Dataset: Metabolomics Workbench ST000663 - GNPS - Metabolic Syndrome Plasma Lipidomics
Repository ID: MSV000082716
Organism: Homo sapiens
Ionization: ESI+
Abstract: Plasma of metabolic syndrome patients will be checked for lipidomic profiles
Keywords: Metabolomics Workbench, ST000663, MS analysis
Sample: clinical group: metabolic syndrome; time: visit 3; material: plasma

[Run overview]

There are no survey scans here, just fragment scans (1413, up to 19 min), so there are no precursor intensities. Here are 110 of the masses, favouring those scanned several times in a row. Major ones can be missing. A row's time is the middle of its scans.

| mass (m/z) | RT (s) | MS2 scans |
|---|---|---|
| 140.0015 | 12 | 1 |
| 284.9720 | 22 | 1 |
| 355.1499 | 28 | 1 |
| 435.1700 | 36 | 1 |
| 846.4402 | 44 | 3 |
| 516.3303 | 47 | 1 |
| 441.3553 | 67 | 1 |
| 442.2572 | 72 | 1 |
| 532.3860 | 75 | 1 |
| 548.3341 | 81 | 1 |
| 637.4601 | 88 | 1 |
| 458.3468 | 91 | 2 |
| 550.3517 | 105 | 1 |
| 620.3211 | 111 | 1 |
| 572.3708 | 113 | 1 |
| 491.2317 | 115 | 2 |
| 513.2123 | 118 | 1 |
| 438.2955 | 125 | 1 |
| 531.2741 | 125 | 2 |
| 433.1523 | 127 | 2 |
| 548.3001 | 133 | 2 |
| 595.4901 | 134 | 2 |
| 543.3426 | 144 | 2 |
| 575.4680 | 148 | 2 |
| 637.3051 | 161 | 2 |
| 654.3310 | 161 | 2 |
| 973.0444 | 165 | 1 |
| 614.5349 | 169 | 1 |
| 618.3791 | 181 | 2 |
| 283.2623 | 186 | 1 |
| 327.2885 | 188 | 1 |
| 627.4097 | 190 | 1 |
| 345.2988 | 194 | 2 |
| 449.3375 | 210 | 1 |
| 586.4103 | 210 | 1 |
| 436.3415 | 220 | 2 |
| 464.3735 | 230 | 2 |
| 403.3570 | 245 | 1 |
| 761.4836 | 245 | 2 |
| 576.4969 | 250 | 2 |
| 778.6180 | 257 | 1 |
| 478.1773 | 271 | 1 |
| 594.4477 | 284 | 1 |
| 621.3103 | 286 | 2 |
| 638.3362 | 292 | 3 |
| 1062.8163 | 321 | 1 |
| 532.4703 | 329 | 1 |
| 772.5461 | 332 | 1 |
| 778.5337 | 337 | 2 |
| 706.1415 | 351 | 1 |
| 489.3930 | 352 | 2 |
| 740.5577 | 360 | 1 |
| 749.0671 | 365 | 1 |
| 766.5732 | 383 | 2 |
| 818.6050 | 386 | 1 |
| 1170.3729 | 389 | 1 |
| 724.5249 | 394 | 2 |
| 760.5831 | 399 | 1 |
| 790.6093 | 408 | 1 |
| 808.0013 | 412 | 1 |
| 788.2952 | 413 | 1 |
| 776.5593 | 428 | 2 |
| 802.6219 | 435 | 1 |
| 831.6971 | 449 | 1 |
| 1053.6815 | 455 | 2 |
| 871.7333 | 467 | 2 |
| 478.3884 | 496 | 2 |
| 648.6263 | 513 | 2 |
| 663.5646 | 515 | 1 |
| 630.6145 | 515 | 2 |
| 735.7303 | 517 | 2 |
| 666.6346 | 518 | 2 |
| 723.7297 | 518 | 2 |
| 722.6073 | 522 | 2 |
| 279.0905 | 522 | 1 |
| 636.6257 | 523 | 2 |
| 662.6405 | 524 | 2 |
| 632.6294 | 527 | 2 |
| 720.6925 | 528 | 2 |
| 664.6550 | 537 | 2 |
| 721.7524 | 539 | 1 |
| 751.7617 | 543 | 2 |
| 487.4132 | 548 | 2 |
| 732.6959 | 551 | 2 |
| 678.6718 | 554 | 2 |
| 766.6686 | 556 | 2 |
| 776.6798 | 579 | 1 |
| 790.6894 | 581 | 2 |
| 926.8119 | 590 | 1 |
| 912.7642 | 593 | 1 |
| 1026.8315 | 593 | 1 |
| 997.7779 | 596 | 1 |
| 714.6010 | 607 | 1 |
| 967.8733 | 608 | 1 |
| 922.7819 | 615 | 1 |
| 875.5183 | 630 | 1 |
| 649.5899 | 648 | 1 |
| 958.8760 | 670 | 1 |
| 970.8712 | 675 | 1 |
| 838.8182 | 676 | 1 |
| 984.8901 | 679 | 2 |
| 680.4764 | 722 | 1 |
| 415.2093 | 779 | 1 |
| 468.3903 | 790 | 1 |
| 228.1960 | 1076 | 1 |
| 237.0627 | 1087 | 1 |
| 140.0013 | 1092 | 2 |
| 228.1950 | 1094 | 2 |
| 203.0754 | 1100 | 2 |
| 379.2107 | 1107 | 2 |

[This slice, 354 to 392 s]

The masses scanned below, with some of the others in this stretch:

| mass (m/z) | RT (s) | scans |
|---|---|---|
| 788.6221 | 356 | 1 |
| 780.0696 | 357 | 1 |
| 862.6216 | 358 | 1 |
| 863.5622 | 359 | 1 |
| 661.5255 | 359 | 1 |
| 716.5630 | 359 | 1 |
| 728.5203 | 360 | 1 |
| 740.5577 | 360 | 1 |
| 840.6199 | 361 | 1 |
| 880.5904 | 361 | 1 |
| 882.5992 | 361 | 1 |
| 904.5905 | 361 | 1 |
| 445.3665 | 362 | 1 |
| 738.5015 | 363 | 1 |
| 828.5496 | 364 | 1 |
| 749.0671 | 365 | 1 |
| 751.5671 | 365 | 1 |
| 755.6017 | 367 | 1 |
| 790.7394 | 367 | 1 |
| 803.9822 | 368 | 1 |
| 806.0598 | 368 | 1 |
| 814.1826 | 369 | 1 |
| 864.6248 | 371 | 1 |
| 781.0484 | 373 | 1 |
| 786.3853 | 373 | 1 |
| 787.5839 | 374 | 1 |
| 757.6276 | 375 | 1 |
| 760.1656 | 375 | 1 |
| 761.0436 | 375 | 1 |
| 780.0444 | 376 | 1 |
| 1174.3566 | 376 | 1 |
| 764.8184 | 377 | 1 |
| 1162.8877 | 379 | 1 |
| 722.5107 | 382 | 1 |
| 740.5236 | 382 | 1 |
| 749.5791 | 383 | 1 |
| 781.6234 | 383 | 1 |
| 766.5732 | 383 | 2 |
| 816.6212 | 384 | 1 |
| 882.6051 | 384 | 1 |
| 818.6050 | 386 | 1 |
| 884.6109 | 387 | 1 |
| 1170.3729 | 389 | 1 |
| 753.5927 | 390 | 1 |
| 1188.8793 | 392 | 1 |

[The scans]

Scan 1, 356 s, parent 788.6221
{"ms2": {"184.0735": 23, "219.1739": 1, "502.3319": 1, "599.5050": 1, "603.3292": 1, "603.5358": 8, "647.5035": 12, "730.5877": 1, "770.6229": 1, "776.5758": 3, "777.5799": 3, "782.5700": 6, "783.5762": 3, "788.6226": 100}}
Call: Tentatively the lipid SM 38:3;O3 (C43H83N2O7P, [M+NH4]+). A better scan would help confirm this.
Fragment ions: 184.0735 C5H15NO4P+; 502.3319 C26H49NO6P+; 603.5358 C39H71O4+; 647.5035 C36H72O7P+; 788.6226 precursor

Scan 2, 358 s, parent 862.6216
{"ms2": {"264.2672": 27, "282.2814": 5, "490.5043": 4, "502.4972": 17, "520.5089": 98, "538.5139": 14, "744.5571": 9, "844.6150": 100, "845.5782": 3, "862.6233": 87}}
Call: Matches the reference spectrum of Hex2Cer 18:1;O2/16:0: C46H87NO13, ion [M+H]+. Belongs to dihexosylceramide.
Fragment ions: 264.2672 C18H34N+; 502.4972 C34H64NO+; 520.5089 C34H66NO2+; 844.6150 C46H86NO12+ (loss of H2O); 862.6233 precursor

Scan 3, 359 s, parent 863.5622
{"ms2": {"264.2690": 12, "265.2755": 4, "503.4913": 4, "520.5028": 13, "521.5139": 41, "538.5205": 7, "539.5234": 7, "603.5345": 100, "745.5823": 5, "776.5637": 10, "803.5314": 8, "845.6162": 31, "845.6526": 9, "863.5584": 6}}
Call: Tentatively the lipid PI 36:2 (C45H83O13P, [M+H]+).
Fragment ions: 520.5028 C38H64+•; 603.5345 C39H71O4+; 745.5823 C42H81O10+; 863.5584 precursor

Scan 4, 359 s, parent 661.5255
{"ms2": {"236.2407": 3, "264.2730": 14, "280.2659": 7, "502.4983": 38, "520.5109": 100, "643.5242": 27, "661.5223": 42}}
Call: Likely the lipid PE-Cer 34:1;O2 (C36H73N2O6P, [M+H]+).
Fragment ions: 502.4983 C34H64NO+; 520.5109 C34H66NO2+; 661.5223 precursor

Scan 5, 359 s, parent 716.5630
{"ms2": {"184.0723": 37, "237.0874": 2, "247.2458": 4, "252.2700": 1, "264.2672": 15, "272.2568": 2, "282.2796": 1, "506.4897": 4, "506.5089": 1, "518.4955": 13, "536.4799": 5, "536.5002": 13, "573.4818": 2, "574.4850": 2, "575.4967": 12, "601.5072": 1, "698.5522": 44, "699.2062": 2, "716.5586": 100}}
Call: Precursor loses H2O to 698.5522, C6H12O6 to 536.5002. No confident formula. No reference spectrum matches.

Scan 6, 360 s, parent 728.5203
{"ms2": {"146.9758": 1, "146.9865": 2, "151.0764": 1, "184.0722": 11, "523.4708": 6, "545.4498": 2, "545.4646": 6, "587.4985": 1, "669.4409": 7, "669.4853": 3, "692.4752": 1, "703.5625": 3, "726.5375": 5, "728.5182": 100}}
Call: C40H75NO8P+; most likely C40H74NO8P as [M+H]+. No structure assigned.
Fragment ions: 151.0764 C9H11O2+; 184.0722 C5H15NO4P+; 523.4708 C33H63O4+; 669.4853 C38H70O7P+ (loss of C2H5NO); 728.5182 precursor

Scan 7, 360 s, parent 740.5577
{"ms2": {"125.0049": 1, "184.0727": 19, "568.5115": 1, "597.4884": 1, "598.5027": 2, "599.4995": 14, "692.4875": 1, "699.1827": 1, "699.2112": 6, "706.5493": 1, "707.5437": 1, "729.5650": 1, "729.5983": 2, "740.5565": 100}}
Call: Lipid: PC O-34:4 (C42H78NO7P, [M+H]+). Only the total of carbons and double bonds is known.
Fragment ions: 184.0727 C5H15NO4P+; 568.5115 C38H66NO2+; 740.5565 precursor

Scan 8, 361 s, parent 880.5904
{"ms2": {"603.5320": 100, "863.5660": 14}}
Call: Elutes with scan 3, and together they fit one molecule, C45H83O13P, as [M+H]+ there and [M+NH4]+ here. [M+NH4]+ of PI 36:2, C45H83O13P (rule-based lipid annotation). Only the total of carbons and double bonds is known.
Fragment ions: 603.5320 C39H71O4+; 863.5660 C45H84O13P+ (loss of NH3)

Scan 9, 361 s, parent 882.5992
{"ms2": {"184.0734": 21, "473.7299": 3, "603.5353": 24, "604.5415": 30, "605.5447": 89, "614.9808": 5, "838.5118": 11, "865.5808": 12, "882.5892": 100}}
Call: Ion formula probably C45H87NO13P+. What was isolated is the M+2 isotope of that ion.

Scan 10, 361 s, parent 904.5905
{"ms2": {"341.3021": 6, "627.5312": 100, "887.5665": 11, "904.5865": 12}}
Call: C47H87NO13P+; most likely C47H83O13P as [M+NH4]+. No structure assigned.
Fragment ions: 887.5665 C47H84O13P+ (loss of NH3); 904.5865 precursor

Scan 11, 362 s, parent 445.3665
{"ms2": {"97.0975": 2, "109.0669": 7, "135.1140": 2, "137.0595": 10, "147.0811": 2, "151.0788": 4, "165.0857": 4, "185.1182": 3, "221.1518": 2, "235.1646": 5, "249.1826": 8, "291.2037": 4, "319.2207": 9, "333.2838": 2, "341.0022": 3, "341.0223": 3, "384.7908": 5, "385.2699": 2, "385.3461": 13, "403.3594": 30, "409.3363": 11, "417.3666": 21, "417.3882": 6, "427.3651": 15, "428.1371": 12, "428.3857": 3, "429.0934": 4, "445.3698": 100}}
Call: Ion formula probably C29H49O3+.

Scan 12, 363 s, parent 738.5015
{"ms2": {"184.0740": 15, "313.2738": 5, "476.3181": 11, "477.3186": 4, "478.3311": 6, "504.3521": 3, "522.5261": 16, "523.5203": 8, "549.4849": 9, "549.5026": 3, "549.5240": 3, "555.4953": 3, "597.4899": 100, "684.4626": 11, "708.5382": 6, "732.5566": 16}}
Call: Ion formula C41H73NO8P+; adduct and structure open. Class: Glycerophospholipids.
Fragment ions: 184.0740 C5H15NO4P+; 313.2738 C19H37O3+; 478.3311 C24H49NO6P+; 522.5261 C34H68NO2+; 523.5203 C38H67+; 549.4849 C35H65O4+; 597.4899 C39H65O4+; 684.4626 C37H67NO8P+ (loss of C4H6)

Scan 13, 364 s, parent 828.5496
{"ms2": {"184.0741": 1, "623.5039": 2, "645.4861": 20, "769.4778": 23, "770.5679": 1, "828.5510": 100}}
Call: C46H80NNaO8P+; most likely C46H80NO8P as [M+Na]+. No structure assigned. Class: Glycerophospholipids.
Fragment ions: 769.4778 C43H71NaO8P+ (loss of C3H9N); 828.5510 precursor

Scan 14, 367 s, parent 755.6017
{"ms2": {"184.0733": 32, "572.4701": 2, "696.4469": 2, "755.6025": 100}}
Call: [M+H]+ of SM 38:3;O2, C43H83N2O6P (rule-based lipid annotation). Sum composition; the individual chains are not resolved.
Fragment ions: 184.0733 C5H15NO4P+; 755.6025 precursor

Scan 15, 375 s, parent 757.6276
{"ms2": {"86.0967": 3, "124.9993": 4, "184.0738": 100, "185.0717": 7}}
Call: Formula candidates: C43H85N2O8+, score 0.13. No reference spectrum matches.

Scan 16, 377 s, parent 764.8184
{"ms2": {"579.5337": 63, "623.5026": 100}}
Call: C51H106NO2+; most likely C51H102O2 as [M+NH4]+. No structure assigned. Much of the strong signal is not assigned to this ion.

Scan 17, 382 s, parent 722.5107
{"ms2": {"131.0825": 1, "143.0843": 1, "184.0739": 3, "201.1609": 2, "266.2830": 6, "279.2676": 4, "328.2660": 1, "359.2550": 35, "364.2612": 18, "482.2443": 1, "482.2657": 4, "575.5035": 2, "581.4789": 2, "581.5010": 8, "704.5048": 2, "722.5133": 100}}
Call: Ion formula C41H73NO7P+; adduct and structure open.

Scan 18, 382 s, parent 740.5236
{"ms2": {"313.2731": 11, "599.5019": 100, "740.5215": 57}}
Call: Ion formula C41H75NO8P+; adduct and structure open. Class: Glycerophospholipids.
Fragment ions: 313.2731 C19H37O3+; 599.5019 C39H67O4+; 740.5215 precursor

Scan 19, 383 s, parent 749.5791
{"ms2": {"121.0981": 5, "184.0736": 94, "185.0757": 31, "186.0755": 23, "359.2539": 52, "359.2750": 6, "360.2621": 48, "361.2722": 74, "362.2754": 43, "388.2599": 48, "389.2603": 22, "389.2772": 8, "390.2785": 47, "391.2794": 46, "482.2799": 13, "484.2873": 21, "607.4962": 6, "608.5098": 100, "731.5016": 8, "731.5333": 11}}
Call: Formula candidates: C40H82N2O8P+, score 0.23. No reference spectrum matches.

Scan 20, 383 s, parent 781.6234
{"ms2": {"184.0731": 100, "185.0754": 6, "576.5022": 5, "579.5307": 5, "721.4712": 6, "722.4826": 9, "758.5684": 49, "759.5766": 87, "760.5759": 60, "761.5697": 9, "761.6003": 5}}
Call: Tentatively the lipid SM 40:4;O2 (C45H85N2O6P, [M+H]+).

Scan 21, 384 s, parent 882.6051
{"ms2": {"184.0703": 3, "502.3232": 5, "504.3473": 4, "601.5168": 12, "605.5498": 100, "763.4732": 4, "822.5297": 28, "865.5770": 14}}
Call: PI 36:1, C45H85O13P, [M+NH4]+; phosphatidylinositol by its class-specific fragments. Only the total of carbons and double bonds is known.
Fragment ions: 605.5498 C39H73O4+; 822.5297 C42H79O13P+•; 865.5770 C45H86O13P+ (loss of NH3)

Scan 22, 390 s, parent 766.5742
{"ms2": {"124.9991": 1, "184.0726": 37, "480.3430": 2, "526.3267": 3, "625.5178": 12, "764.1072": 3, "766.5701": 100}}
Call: ether phosphatidylcholine; PC O-36:5; C44H80NO7P; [M+H]+. Only the total of carbons and double bonds is known.
Fragment ions: 184.0726 C5H15NO4P+; 480.3430 C24H51NO6P+; 526.3267 C28H49NO6P+; 766.5701 precursor

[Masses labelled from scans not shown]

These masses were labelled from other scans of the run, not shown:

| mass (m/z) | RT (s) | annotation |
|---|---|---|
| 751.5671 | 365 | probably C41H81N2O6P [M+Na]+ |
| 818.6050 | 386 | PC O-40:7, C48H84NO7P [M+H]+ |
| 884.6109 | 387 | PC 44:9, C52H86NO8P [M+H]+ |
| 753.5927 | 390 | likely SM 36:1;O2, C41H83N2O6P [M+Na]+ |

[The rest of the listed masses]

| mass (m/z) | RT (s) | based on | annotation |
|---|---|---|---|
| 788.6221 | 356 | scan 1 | tentatively SM 38:3;O3, C43H83N2O7P [M+NH4]+ |
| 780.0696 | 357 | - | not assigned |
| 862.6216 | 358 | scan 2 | putatively Hex2Cer 18:1;O2/16:0, C46H87NO13 [M+H]+ |
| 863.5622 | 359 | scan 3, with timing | probably [M+H]+ of the molecule that gives 880.5904 (PI 36:2) |
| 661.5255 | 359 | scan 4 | likely PE-Cer 34:1;O2, C36H73N2O6P [M+H]+ |
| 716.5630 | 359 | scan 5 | not assigned |
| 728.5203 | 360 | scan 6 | probably C40H74NO8P [M+H]+ |
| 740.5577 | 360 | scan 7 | PC O-34:4, C42H78NO7P [M+H]+ |
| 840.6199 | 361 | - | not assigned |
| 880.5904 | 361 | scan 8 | PI 36:2, C45H83O13P [M+NH4]+ |
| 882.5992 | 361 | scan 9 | perhaps an isotope peak of C45H87NO13P+ |
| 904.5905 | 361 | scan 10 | probably C47H83O13P [M+NH4]+ |
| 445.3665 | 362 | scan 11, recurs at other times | tentatively C29H49O3+ (perhaps background, or a peak's tail) |
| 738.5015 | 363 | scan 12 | C41H73NO8P+ |
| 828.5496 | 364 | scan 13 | probably C46H80NO8P [M+Na]+ |
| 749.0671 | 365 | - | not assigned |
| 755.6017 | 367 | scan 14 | SM 38:3;O2, C43H83N2O6P [M+H]+ |
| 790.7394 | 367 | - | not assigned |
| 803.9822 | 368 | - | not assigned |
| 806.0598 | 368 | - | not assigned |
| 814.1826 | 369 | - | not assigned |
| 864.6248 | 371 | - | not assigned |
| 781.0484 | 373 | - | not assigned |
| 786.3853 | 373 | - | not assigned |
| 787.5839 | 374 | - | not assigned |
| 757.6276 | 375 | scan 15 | not assigned |
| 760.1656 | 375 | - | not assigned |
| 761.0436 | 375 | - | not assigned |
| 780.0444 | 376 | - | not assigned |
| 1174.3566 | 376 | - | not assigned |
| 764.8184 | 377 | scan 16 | probably C51H102O2 [M+NH4]+ (the spectrum may be mixed) |
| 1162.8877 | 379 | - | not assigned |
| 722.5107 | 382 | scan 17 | probably C41H73NO7P+ |
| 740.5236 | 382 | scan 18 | C41H75NO8P+ |
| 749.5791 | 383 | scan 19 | not assigned |
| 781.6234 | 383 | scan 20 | tentatively SM 40:4;O2, C45H85N2O6P [M+H]+ |
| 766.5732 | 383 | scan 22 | PC O-36:5, C44H80NO7P [M+H]+ |
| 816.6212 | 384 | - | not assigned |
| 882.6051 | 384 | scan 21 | PI 36:1, C45H85O13P [M+NH4]+ |
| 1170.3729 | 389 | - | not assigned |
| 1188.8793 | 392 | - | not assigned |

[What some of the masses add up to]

- At 361 s, 2 masses probably come from one molecule, PI 36:2 (C45H83O13P): 880.5904 [M+NH4]+ and 863.5622 [M+H]+.